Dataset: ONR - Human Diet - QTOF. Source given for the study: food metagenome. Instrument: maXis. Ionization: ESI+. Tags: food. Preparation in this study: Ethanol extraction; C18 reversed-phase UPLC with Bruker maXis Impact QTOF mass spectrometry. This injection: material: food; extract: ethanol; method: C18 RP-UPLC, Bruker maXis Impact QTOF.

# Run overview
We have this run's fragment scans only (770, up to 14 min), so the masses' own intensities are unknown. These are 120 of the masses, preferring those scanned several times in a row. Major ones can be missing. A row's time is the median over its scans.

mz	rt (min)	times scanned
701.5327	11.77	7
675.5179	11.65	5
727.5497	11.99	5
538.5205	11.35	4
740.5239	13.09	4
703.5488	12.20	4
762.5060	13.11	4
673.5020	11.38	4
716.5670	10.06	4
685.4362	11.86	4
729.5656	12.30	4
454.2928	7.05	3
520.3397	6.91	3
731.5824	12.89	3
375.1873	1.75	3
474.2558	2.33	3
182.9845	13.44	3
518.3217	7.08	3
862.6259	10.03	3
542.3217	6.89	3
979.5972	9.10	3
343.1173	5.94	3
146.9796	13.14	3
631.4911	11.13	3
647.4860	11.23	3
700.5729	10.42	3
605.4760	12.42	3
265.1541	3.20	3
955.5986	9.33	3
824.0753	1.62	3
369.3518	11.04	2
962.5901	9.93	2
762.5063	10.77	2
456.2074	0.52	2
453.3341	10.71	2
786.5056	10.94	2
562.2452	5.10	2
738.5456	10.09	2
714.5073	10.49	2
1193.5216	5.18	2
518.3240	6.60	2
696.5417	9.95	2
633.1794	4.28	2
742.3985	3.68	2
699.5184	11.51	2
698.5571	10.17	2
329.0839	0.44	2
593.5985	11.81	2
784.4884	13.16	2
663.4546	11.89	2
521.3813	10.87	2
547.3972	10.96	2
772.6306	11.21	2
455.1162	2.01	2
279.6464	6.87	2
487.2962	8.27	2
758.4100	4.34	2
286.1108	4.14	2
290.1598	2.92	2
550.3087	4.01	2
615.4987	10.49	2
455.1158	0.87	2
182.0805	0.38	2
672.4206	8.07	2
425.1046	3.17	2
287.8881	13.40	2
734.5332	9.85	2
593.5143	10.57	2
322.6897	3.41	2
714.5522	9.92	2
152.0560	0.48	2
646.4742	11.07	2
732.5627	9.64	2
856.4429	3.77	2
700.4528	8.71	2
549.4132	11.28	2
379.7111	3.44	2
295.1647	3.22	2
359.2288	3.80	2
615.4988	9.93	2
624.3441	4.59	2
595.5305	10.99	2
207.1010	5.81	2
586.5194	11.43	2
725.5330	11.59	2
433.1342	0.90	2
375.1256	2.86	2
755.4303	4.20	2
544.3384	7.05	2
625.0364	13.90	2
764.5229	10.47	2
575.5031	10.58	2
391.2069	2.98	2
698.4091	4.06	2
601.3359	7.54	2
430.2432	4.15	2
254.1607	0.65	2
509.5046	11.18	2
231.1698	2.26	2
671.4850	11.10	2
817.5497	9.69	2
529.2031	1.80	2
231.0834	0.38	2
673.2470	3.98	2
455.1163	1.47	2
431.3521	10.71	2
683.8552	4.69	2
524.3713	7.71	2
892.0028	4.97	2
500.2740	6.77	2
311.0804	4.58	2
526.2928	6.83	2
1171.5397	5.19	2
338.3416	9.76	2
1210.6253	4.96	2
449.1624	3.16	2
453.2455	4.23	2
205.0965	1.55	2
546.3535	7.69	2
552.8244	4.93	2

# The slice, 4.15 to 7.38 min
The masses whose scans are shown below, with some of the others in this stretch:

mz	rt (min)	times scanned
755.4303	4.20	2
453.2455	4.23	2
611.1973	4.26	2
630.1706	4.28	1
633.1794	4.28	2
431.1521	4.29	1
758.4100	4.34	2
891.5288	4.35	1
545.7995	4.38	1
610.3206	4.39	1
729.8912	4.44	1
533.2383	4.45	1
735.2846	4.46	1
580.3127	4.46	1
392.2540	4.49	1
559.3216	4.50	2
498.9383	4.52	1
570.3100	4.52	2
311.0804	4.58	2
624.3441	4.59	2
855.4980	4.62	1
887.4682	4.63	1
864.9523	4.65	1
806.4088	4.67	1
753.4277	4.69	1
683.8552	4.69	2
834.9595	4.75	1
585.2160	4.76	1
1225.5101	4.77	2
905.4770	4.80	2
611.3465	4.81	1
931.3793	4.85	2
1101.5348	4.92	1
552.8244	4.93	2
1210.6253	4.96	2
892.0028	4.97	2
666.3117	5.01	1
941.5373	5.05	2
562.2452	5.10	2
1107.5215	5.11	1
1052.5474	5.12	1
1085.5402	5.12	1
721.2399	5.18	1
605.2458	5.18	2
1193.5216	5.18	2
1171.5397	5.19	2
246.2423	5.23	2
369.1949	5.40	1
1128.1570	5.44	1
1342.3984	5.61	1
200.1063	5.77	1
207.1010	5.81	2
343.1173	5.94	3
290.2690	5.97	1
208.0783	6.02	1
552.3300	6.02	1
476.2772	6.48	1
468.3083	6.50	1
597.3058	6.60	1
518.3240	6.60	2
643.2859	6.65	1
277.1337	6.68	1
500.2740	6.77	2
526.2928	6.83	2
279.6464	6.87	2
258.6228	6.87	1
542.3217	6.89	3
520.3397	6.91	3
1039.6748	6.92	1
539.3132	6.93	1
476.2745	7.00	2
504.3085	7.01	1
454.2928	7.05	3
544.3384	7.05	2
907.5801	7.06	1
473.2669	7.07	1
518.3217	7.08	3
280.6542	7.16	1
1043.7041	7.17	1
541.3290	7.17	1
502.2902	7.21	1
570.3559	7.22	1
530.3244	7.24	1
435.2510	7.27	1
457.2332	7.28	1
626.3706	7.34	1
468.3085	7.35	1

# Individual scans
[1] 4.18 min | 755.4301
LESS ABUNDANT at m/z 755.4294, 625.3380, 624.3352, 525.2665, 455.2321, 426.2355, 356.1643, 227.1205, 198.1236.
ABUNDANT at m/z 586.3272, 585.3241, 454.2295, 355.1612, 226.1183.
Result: Ion C34H59N8O11+, likely [M+H]+ of C34H58N8O11; structure open.
Peak formulas, by exact mass: 198.1236: C9H16N3O2+; 226.1183: C10H16N3O3+; 755.4294: precursor

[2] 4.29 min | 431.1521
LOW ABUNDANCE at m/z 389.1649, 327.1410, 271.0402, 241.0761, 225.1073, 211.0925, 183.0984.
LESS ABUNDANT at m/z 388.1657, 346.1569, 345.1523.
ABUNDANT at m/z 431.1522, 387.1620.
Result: Ion C17H28NaO11+, likely [M+Na]+ of C17H28O11; structure open.
Peak formulas, by exact mass: 183.0984: C8H16NaO3+; 387.1620: C16H28NaO9+ (loss of CO2); 431.1522: precursor

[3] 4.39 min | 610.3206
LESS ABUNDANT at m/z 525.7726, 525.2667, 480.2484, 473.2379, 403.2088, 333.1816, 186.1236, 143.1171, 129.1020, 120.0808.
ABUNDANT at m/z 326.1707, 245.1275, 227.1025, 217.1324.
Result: By mass alone: 129.1020 C6H13N2O+, 120.0808 C8H10N+. Possible markers: 120.0808 (phenylalanine immonium).

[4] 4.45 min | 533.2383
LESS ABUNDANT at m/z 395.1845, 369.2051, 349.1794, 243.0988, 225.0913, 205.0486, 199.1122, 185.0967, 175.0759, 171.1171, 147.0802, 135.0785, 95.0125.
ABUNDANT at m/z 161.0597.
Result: Ion C28H37O10+, likely [M+H]+ of C28H36O10; structure open.
Structure candidates for C28H36O10 [M+H]+, most likely first: Nomilinic acid, CC(=O)OC(CC(=O)O)C1(C)C(C(C)(C)O)CC(=O)C2(C)C1CCC1(C)C(c3ccoc3)OC(=O)C3OC312, p=0.48; CC(=O)OC(C)(C)C1C(=O)CC2(C)C(CCC3(C)C(c4ccoc4)OC(=O)C4OC432)C1(C)C(O)CC(=O)O, p=0.06; CC(=O)OC1CC2C(C)(C)OC(=O)CC(O)C2(C)C2C(O)CC3(C)C(c4ccoc4)OC(=O)C4OC43C12C, p=0.05; not listed, p=0.41
Peak formulas, by exact mass: 95.0125: C5H3O2+; 147.0802: C10H11O+; 161.0597: C10H9O2+; 171.1171: C13H15+; 205.0486: C11H9O4+; 349.1794: C23H25O3+ (loss of C5H12O7); 369.2051: C23H29O4+ (loss of C5H8O6); 395.1845: C24H27O5+ (loss of C4H10O5)

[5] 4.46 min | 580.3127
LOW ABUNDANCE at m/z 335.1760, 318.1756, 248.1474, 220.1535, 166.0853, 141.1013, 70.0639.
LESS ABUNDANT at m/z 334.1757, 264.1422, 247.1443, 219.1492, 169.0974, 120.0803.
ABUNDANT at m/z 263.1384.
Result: Ion C31H42N5O6+, likely [M+H]+ of C31H41N5O6; structure open.
Structure candidates for C31H41N5O6 [M+H]+, most likely first: CC(NC(=O)C(NC(=O)C(N)Cc1ccccc1)C(C)C)C(=O)N1CCCC1C(=O)NC(Cc1ccccc1)C(=O)O (in silico), p=0.21; not listed, p=0.79
Peak formulas, by exact mass: 120.0803: C8H10N+; 141.1013: C7H13N2O+; 169.0974: C8H13N2O2+; 219.1492: C13H19N2O+; 247.1443: C14H19N2O2+; 263.1384: C14H19N2O3+; 334.1757: C17H24N3O4+

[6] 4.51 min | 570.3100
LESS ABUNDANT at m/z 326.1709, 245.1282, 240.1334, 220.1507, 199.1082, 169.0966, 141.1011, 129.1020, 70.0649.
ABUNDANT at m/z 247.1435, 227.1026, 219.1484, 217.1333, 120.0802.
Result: By mass alone: 169.0966 C8H13N2O2+, 129.1020 C6H13N2O+, 120.0802 C8H10N+, 70.0649 C4H8N+. Possible markers: 120.0802 (phenylalanine immonium).

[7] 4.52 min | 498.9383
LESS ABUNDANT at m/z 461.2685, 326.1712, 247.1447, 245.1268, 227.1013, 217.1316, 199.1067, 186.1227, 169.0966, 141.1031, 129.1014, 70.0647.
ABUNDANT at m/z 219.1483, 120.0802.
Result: By mass alone: 169.0966 C8H13N2O2+, 120.0802 C8H10N+, 70.0647 C4H8N+. Possible markers: 120.0802 (phenylalanine immonium).

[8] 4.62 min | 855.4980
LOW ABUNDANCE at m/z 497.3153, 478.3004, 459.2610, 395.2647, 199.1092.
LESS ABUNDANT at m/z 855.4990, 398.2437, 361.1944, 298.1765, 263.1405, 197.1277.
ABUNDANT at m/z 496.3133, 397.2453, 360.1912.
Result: Tentatively CC(C)C(NC(=O)C(NC(=O)C1CCCN1C(=O)C(N)C(C)O)C(C)C)C(=O)NC(C(=O)N1CCCC1C(=O)N1CCCC1C(=O)NC(Cc1ccccc1)C(=O)O)C(C)C or a related isomer (C43H66N8O10, [M+H]+).
Peak formulas, by exact mass: 197.1277: C10H17N2O2+; 263.1405: C17H17N3+•; 298.1765: C15H20N7+; 855.4990: precursor

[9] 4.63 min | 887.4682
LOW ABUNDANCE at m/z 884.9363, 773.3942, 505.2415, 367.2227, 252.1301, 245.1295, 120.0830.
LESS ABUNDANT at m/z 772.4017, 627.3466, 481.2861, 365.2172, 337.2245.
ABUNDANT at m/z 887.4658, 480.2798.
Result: Ion C46H63N8O10+, likely [M+H]+ of C46H62N8O10; structure open.
Peak formulas, by exact mass: 252.1301: C7H18N5O5+; 887.4658: precursor

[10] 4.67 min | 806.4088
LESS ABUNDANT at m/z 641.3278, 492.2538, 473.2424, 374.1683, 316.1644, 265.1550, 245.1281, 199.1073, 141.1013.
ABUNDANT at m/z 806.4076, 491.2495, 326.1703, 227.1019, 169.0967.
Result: [M+H]+ of C41H55N7O10; probably CC(N)C(=O)N1CCCC1C(=O)NC(Cc1ccccc1)C(=O)N1CCCC1C(=O)NC(CCC(=O)O)C(=O)NC(C(=O)NC(Cc1ccccc1)C(=O)O)C(C)C or a near isomer.
Peak formulas, by exact mass: 141.1013: C7H13N2O+; 169.0967: C8H13N2O2+; 199.1073: C9H15N2O3+; 227.1019: C10H15N2O4+; 245.1281: C14H17N2O2+; 265.1550: C17H19N3+•; 316.1644: C17H22N3O3+; 473.2424: C29H33N2O4+; 806.4076: precursor

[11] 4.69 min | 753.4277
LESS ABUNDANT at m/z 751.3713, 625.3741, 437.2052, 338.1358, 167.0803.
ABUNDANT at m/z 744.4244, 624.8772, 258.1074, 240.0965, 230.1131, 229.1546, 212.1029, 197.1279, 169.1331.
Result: By mass alone: 169.1331 C9H17N2O+.

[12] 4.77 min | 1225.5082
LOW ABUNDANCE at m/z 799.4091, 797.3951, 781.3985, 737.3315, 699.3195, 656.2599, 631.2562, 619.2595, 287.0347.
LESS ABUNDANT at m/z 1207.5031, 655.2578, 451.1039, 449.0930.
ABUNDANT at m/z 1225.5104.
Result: Unassigned.

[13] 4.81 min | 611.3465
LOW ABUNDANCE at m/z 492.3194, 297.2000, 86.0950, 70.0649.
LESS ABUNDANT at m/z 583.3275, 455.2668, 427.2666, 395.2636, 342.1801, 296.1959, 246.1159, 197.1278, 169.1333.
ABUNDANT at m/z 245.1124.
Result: By mass alone: 169.1333 C9H17N2O+, 70.0649 C4H8N+.

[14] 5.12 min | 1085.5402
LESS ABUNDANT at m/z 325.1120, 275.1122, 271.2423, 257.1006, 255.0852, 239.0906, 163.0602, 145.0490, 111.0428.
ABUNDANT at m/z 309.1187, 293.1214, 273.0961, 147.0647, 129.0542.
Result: [M+H]+, C50H84O25, O(CC(C)=CCCC(C)=CCCC(C)=CCCC(C)(C=C)OC1OC(CO)C(O)C(O)C1OC1OC(CO)C(O)C(O)C1O)C1OC(C)C(O)C(OC2OC(COC3OC(C)C(O)C(O)C3O)C(O)C(O)C2O)C1O, Capsianoside ii [level 2] A positional isomer or stereoisomer could give the same spectrum.
Peak formulas, by exact mass: 111.0428: C6H7O2+; 129.0542: C6H9O3+; 145.0490: C6H9O4+; 147.0647: C6H11O4+; 163.0602: C6H11O5+; 239.0906: C12H15O5+; 255.0852: C12H15O6+; 257.1006: C12H17O6+; 273.0961: C12H17O7+; 275.1122: C12H19O7+; 293.1214: C12H21O8+; 325.1120: C12H21O10+

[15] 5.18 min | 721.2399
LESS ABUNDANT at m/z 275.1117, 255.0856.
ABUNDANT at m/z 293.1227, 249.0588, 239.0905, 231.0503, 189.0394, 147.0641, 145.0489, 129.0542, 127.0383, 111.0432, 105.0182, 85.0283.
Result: Ion C27H45O22+, likely [M+H]+ of C27H44O22; structure open.
Peak formulas, by exact mass: 85.0283: C4H5O2+; 105.0182: C3H5O4+; 111.0432: C6H7O2+; 127.0383: C6H7O3+; 129.0542: C6H9O3+; 145.0489: C6H9O4+; 147.0641: C6H11O4+; 189.0394: C7H9O6+; 239.0905: C12H15O5+; 249.0588: C9H13O8+; 255.0856: C12H15O6+; 275.1117: C12H19O7+; 293.1227: C12H21O8+

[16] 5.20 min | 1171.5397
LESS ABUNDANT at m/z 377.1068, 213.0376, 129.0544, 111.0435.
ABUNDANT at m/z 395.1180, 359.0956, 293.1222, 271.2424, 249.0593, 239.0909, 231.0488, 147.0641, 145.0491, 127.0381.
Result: Ion formula C53H87O28+; adduct and structure open.
Peak formulas, by exact mass: 111.0435: C6H7O2+; 127.0381: C6H7O3+; 129.0544: C6H9O3+; 145.0491: C6H9O4+; 147.0641: C6H11O4+; 213.0376: C9H9O6+; 231.0488: C9H11O7+; 239.0909: C12H15O5+; 249.0593: C9H13O8+; 293.1222: C12H21O8+; 359.0956: C15H19O10+; 377.1068: C15H21O11+; 395.1180: C15H23O12+

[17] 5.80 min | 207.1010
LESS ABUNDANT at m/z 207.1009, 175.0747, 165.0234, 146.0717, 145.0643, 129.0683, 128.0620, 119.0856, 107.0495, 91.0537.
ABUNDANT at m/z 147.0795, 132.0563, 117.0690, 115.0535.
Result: Ion formula C12H15O3+; adduct and structure open.
Peak formulas, by exact mass: 91.0537: C7H7+ (loss of C5H8O3); 107.0495: C7H7O+ (loss of C5H8O2); 115.0535: C9H7+ (loss of C3H8O3); 117.0690: C9H9+ (loss of C3H6O3); 119.0856: C9H11+ (loss of C3H4O3); 128.0620: C10H8+•; 132.0563: C9H8O+•; 145.0643: C10H9O+ (loss of C2H6O2); 146.0717: C10H10O+•; 147.0795: C10H11O+ (loss of C2H4O2); 175.0747: C11H11O2+ (loss of CH4O); 207.1009: precursor

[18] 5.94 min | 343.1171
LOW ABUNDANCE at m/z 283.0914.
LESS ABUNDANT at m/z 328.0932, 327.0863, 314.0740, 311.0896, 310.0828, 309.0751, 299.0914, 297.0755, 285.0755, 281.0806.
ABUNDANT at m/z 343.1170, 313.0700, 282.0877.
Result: [M+H]+, C19H18O6, COc1ccc(-c2cc(=O)c3c(OC)c(OC)c(OC)cc3o2)cc1, Scutellarein tetramethyl ether [level 2].
Peak formulas, by exact mass: 281.0806: C17H13O4+ (loss of C2H6O2); 282.0877: C17H14O4+•; 285.0755: C16H13O5+ (loss of C3H6O); 297.0755: C17H13O5+ (loss of C2H6O); 299.0914: C17H15O5+ (loss of C2H4O); 309.0751: C18H13O5+; 310.0828: C18H14O5+•; 311.0896: C18H15O5+ (loss of CH4O); 313.0700: C17H13O6+ (loss of C2H6); 327.0863: C18H15O6+ (loss of CH4); 328.0932: C18H16O6+•; 343.1170: precursor

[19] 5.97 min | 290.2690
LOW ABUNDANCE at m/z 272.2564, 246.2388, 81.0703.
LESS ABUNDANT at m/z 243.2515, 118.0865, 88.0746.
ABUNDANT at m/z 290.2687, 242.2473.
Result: Tentative composition C16H36NO3+.
Peak formulas, by exact mass: 81.0703: C6H9+; 88.0746: C4H10NO+; 118.0865: C5H12NO2+ (loss of C11H24O); 242.2473: C15H32NO+ (loss of CH4O2); 272.2564: C16H34NO2+ (loss of H2O); 290.2687: precursor

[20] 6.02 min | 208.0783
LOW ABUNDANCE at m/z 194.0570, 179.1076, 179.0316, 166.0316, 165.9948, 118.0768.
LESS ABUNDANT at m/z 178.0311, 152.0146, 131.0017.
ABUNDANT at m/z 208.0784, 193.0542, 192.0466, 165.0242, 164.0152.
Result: Ion C11H14NOS+, likely [M+H]+ of C11H13NOS; structure open.
Peak formulas, by exact mass: 164.0152: C8H6NOS+ (loss of C3H8); 165.0242: C8H7NOS+•; 166.0316: C8H8NOS+ (loss of C3H6); 178.0311: C9H8NOS+ (loss of C2H6); 192.0466: C10H10NOS+ (loss of CH4); 193.0542: C10H11NOS+•; 208.0784: precursor

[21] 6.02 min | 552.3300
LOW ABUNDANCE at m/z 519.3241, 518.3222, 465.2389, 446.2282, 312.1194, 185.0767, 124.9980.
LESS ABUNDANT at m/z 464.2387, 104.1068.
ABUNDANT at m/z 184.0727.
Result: Ion C26H51NO9P+, likely [M+H]+ of C26H50NO9P; structure open.
Peak formulas, by exact mass: 104.1068: C5H14NO+; 184.0727: C5H15NO4P+; 464.2387: C21H39NO8P+ (loss of C5H12O)

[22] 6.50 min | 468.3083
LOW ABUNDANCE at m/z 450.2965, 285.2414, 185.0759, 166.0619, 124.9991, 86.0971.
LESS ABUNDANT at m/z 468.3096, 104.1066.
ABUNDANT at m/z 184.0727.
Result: Lipid: LPC 14:0 (C22H46NO7P, [M+H]+).
Peak formulas, by exact mass: 104.1066: C5H14NO+; 124.9991: C2H6O4P+; 184.0727: C5H15NO4P+; 285.2414: C17H33O3+ (loss of C5H14NO4P); 450.2965: C22H45NO6P+ (loss of H2O); 468.3096: precursor

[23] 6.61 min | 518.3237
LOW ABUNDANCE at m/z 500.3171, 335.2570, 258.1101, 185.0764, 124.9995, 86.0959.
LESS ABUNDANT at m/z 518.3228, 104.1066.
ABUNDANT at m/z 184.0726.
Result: Lipid: LPC 18:3 (C26H48NO7P, [M+H]+).
Peak formulas, by exact mass: 86.0959: C5H12N+; 104.1066: C5H14NO+; 124.9995: C2H6O4P+; 184.0726: C5H15NO4P+; 518.3228: precursor

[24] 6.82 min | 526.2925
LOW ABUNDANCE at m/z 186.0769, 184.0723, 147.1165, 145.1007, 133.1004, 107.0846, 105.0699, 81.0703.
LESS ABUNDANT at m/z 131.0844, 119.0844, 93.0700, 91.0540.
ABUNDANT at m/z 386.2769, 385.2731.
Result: Ion formula C27H45NO7P+; adduct and structure open.
Peak formulas, by exact mass: 81.0703: C6H9+; 91.0540: C7H7+; 93.0700: C7H9+; 105.0699: C8H9+; 107.0846: C8H11+; 119.0844: C9H11+; 131.0844: C10H11+; 133.1004: C10H13+; 145.1007: C11H13+; 147.1165: C11H15+; 184.0723: C5H15NO4P+; 385.2731: C25H37O3+ (loss of C2H8NO4P)

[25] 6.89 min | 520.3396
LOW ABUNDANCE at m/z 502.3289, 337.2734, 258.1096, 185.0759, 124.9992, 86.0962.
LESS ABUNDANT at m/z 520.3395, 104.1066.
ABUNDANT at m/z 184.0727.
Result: [M+H]+ of LPC 18:2, C26H50NO7P (rule-based lipid annotation).
Peak formulas, by exact mass: 86.0962: C5H12N+; 104.1066: C5H14NO+; 124.9992: C2H6O4P+; 184.0727: C5H15NO4P+; 502.3289: C26H49NO6P+ (loss of H2O); 520.3395: precursor

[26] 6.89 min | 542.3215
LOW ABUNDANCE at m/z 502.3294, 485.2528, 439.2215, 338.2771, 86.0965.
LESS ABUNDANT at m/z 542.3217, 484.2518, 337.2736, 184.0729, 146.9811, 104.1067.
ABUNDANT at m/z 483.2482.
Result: Comes out with scan 25, and together they fit one molecule, C26H50NO7P, as [M+H]+ there and [M+Na]+ here. So this ion is probably C26H50NNaO7P+.
Peak formulas, by exact mass: 104.1067: C5H14NO+; 146.9811: C2H5NaO4P+; 337.2736: C21H37O3+; 483.2482: C23H41NaO7P+ (loss of C3H9N); 542.3217: precursor

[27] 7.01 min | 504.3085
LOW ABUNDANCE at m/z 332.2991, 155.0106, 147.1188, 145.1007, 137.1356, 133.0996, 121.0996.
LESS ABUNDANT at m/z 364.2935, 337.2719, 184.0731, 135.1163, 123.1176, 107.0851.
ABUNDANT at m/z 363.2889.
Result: Ion formula C25H47NO7P+; adduct and structure open. This scan alone may not settle the call.
Peak formulas, by exact mass: 107.0851: C8H11+; 135.1163: C10H15+; 145.1007: C11H13+; 155.0106: C3H8O5P+; 184.0731: C5H15NO4P+; 337.2719: C21H37O3+ (loss of C4H10NO4P); 363.2889: C23H39O3+ (loss of C2H8NO4P)

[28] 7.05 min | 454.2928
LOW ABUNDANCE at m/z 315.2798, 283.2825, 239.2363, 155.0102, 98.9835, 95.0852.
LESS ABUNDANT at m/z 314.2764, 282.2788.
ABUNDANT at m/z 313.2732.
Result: lysophosphatidylethanolamine; LPE 16:0; C21H44NO7P; [M+H]+.
Peak formulas, by exact mass: 155.0102: C3H8O5P+; 282.2788: C18H36NO+ (loss of C3H9O6P); 313.2732: C19H37O3+ (loss of C2H8NO4P)

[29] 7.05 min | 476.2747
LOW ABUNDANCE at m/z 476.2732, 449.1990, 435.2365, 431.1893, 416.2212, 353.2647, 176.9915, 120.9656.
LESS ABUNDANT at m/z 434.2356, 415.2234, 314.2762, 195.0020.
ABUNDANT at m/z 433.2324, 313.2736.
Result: Elutes with scan 28, and the two masses fit one molecule, C21H44NO7P, as [M+H]+ there and [M+Na]+ here. [M+Na]+ of LPE 16:0, C21H44NO7P; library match, given at the level the spectrum supports.
Peak formulas, by exact mass: 176.9915: C3H7NaO5P+; 195.0020: C3H9NaO6P+; 313.2736: C19H37O3+ (loss of C2H7NNaO4P); 353.2647: C19H38NaO4+ (loss of C2H6NO3P); 433.2324: C19H39NaO7P+ (loss of C2H5N); 476.2732: precursor

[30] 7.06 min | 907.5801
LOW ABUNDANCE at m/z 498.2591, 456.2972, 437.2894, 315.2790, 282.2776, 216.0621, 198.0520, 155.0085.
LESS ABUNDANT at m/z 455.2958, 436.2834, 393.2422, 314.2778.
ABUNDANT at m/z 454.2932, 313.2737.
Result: Comes out with scan 28, and the two masses fit one molecule, C21H44NO7P, as [M+H]+ there and [2M+H]+ here. So this ion is probably C42H89N2O14P2+.
Peak formulas, by exact mass: 216.0621: C5H15NO6P+; 282.2776: C18H36NO+; 313.2737: C19H37O3+; 436.2834: C28H38NO3+

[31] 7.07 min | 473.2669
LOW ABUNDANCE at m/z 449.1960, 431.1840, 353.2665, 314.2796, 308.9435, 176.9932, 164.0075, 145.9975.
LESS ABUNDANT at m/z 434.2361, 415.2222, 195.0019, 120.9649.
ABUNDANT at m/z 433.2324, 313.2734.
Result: Candidate ion formulas, none certain: C24H42O7P+, score 0.33.

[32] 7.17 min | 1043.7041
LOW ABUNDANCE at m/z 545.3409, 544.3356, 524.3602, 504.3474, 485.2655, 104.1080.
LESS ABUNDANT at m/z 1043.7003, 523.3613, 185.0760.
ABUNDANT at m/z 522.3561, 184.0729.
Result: Ion formula C52H105N2O14P2+; adduct and structure open.
Peak formulas, by exact mass: 184.0729: C5H15NO4P+; 1043.7003: precursor

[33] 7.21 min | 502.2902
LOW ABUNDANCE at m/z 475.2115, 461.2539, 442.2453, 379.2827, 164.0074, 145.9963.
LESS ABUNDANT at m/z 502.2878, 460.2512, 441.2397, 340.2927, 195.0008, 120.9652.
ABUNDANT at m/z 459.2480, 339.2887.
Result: [M+Na]+ of LPE 18:1, C23H46NO7P; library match, given at the level the spectrum supports. The chain is known only by its carbons and double bonds.
Peak formulas, by exact mass: 145.9963: C2H6NNaO3P+; 164.0074: C2H8NNaO4P+; 339.2887: C21H39O3+ (loss of C2H7NNaO4P); 459.2480: C21H41NaO7P+ (loss of C2H5N); 502.2878: precursor

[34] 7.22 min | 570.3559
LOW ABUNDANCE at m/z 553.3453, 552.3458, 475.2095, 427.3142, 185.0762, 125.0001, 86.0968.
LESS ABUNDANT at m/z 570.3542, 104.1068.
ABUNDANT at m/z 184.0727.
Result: [M+H]+ of LPC 22:5, C30H52NO7P (rule-based lipid annotation).
Peak formulas, by exact mass: 104.1068: C5H14NO+; 184.0727: C5H15NO4P+; 570.3542: precursor

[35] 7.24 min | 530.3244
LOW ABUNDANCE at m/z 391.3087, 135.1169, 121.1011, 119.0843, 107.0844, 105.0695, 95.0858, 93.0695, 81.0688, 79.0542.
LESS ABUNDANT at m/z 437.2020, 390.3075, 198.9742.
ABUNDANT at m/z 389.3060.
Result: [M+H]+ of LPE 22:4, C27H48NO7P (rule-based lipid annotation).
Peak formulas, by exact mass: 81.0688: C6H9+; 93.0695: C7H9+; 95.0858: C7H11+; 105.0695: C8H9+; 107.0844: C8H11+; 119.0843: C9H11+; 121.1011: C9H13+; 135.1169: C10H15+

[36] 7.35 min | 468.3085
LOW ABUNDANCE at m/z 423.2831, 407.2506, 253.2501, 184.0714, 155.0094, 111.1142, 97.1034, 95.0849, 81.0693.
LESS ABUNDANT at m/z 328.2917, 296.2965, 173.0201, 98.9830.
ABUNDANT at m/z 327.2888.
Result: Ion formula C22H47NO7P+; adduct and structure open. Likely class: Glycerophospholipids.
Peak formulas, by exact mass: 81.0693: C6H9+; 95.0849: C7H11+; 98.9830: H4O4P+; 155.0094: C3H8O5P+; 173.0201: C3H10O6P+; 327.2888: C20H39O3+ (loss of C2H8NO4P)

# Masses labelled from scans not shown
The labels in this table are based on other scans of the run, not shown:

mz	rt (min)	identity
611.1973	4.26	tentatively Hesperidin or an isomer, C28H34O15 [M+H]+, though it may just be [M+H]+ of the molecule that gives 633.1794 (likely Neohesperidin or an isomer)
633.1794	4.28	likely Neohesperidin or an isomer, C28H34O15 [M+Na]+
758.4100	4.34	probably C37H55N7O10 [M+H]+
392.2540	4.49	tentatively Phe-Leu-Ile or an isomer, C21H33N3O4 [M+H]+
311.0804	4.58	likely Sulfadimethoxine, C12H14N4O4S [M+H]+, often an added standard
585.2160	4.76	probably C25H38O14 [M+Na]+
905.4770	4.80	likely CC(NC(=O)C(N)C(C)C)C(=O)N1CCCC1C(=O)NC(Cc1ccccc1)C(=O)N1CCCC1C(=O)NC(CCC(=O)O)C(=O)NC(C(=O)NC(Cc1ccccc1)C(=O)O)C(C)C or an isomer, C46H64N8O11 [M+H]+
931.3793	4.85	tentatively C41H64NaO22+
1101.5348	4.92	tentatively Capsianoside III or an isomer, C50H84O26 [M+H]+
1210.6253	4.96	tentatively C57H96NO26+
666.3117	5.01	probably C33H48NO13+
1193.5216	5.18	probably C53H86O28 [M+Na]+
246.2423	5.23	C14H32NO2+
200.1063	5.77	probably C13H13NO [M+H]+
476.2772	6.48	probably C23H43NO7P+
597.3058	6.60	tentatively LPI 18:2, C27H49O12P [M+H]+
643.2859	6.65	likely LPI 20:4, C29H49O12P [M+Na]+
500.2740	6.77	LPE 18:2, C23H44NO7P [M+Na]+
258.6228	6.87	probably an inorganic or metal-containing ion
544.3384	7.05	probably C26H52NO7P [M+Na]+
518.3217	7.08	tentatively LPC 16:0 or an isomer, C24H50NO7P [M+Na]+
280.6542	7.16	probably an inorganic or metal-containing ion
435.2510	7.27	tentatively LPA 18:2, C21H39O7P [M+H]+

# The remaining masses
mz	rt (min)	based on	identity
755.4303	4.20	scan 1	probably C34H58N8O11 [M+H]+
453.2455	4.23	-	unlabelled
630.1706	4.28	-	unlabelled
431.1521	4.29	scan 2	probably C17H28O11 [M+Na]+
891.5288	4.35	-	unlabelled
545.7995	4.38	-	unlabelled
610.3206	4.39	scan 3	unlabelled
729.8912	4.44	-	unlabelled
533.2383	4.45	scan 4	probably C28H36O10 [M+H]+
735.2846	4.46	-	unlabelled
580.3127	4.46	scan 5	probably C31H41N5O6 [M+H]+
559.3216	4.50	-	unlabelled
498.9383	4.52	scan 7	unlabelled
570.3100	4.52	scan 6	unlabelled
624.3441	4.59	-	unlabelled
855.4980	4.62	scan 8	tentatively CC(C)C(NC(=O)C(NC(=O)C1CCCN1C(=O)C(N)C(C)O)C(C)C)C(=O)NC(C(=O)N1CCCC1C(=O)N1CCCC1C(=O)NC(Cc1ccccc1)C(=O)O)C(C)C or an isomer, C43H66N8O10 [M+H]+
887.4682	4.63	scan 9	probably C46H62N8O10 [M+H]+
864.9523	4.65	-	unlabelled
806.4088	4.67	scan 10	likely CC(N)C(=O)N1CCCC1C(=O)NC(Cc1ccccc1)C(=O)N1CCCC1C(=O)NC(CCC(=O)O)C(=O)NC(C(=O)NC(Cc1ccccc1)C(=O)O)C(C)C or an isomer, C41H55N7O10 [M+H]+
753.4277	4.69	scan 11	unlabelled
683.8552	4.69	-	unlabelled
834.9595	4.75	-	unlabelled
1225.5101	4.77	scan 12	unlabelled
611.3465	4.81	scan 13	unlabelled
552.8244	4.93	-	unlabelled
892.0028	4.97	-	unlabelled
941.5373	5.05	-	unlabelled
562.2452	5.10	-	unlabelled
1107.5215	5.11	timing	probably [M+Na]+ of the molecule that gives 1085.5402 (putatively Capsianoside ii or an isomer)
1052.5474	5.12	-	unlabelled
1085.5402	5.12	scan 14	putatively Capsianoside ii or an isomer, C50H84O25 [M+H]+
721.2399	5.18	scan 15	probably C27H44O22 [M+H]+
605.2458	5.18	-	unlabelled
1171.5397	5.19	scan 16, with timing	probably [M+H]+ of the molecule that gives 1193.5216 (C53H86O28)
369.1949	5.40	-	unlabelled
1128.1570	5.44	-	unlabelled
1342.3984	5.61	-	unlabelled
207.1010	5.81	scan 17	C12H15O3+
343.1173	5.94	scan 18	putatively Scutellarein tetramethyl ether, C19H18O6 [M+H]+
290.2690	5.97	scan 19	tentatively C16H36NO3+
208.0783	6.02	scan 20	probably C11H13NOS [M+H]+
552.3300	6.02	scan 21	probably C26H50NO9P [M+H]+
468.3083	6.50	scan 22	LPC 14:0, C22H46NO7P [M+H]+
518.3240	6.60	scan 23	LPC 18:3, C26H48NO7P [M+H]+
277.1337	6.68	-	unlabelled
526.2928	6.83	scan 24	C27H45NO7P+
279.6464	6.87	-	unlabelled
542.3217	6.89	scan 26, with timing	probably [M+Na]+ of the molecule that gives 520.3397 (LPC 18:2)
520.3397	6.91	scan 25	LPC 18:2, C26H50NO7P [M+H]+
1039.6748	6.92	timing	probably [2M+H]+ of the molecule that gives 520.3397 (LPC 18:2)
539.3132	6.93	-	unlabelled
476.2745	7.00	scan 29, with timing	probably [M+Na]+ of the molecule that gives 454.2928 (LPE 16:0)
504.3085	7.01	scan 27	probably C25H47NO7P+
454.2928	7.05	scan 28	LPE 16:0, C21H44NO7P [M+H]+
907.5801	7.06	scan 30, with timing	probably [2M+H]+ of the molecule that gives 454.2928 (LPE 16:0)
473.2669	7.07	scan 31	unlabelled
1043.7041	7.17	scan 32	C52H105N2O14P2+
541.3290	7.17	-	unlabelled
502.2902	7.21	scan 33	putatively LPE 18:1, C23H46NO7P [M+Na]+
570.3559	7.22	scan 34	LPC 22:5, C30H52NO7P [M+H]+
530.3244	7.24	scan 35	LPE 22:4, C27H48NO7P [M+H]+
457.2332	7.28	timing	probably [M+Na]+ of the molecule that gives 435.2510 (tentatively LPA 18:2)
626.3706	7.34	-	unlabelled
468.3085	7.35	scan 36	C22H47NO7P+

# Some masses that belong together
- At 5.12 min, 2 masses probably come from one molecule, putatively Capsianoside ii or an isomer (C50H84O25): 1085.5402 [M+H]+ and 1107.5215 [M+Na]+.
- At 5.18 min, 2 masses probably come from one molecule, C53H86O28: 1193.5216 [M+Na]+ and 1171.5397 [M+H]+.
- At 6.91 min, 3 masses probably come from one molecule, LPC 18:2 (C26H50NO7P): 520.3397 [M+H]+, 542.3217 [M+Na]+ and 1039.6748 [2M+H]+.
- At 7.05 min, 3 masses probably come from one molecule, LPE 16:0 (C21H44NO7P): 454.2928 [M+H]+, 476.2745 [M+Na]+ and 907.5801 [2M+H]+.
- At 7.27 min, 2 masses probably come from one molecule, tentatively LPA 18:2 (C21H39O7P): 435.2510 [M+H]+ and 457.2332 [M+Na]+.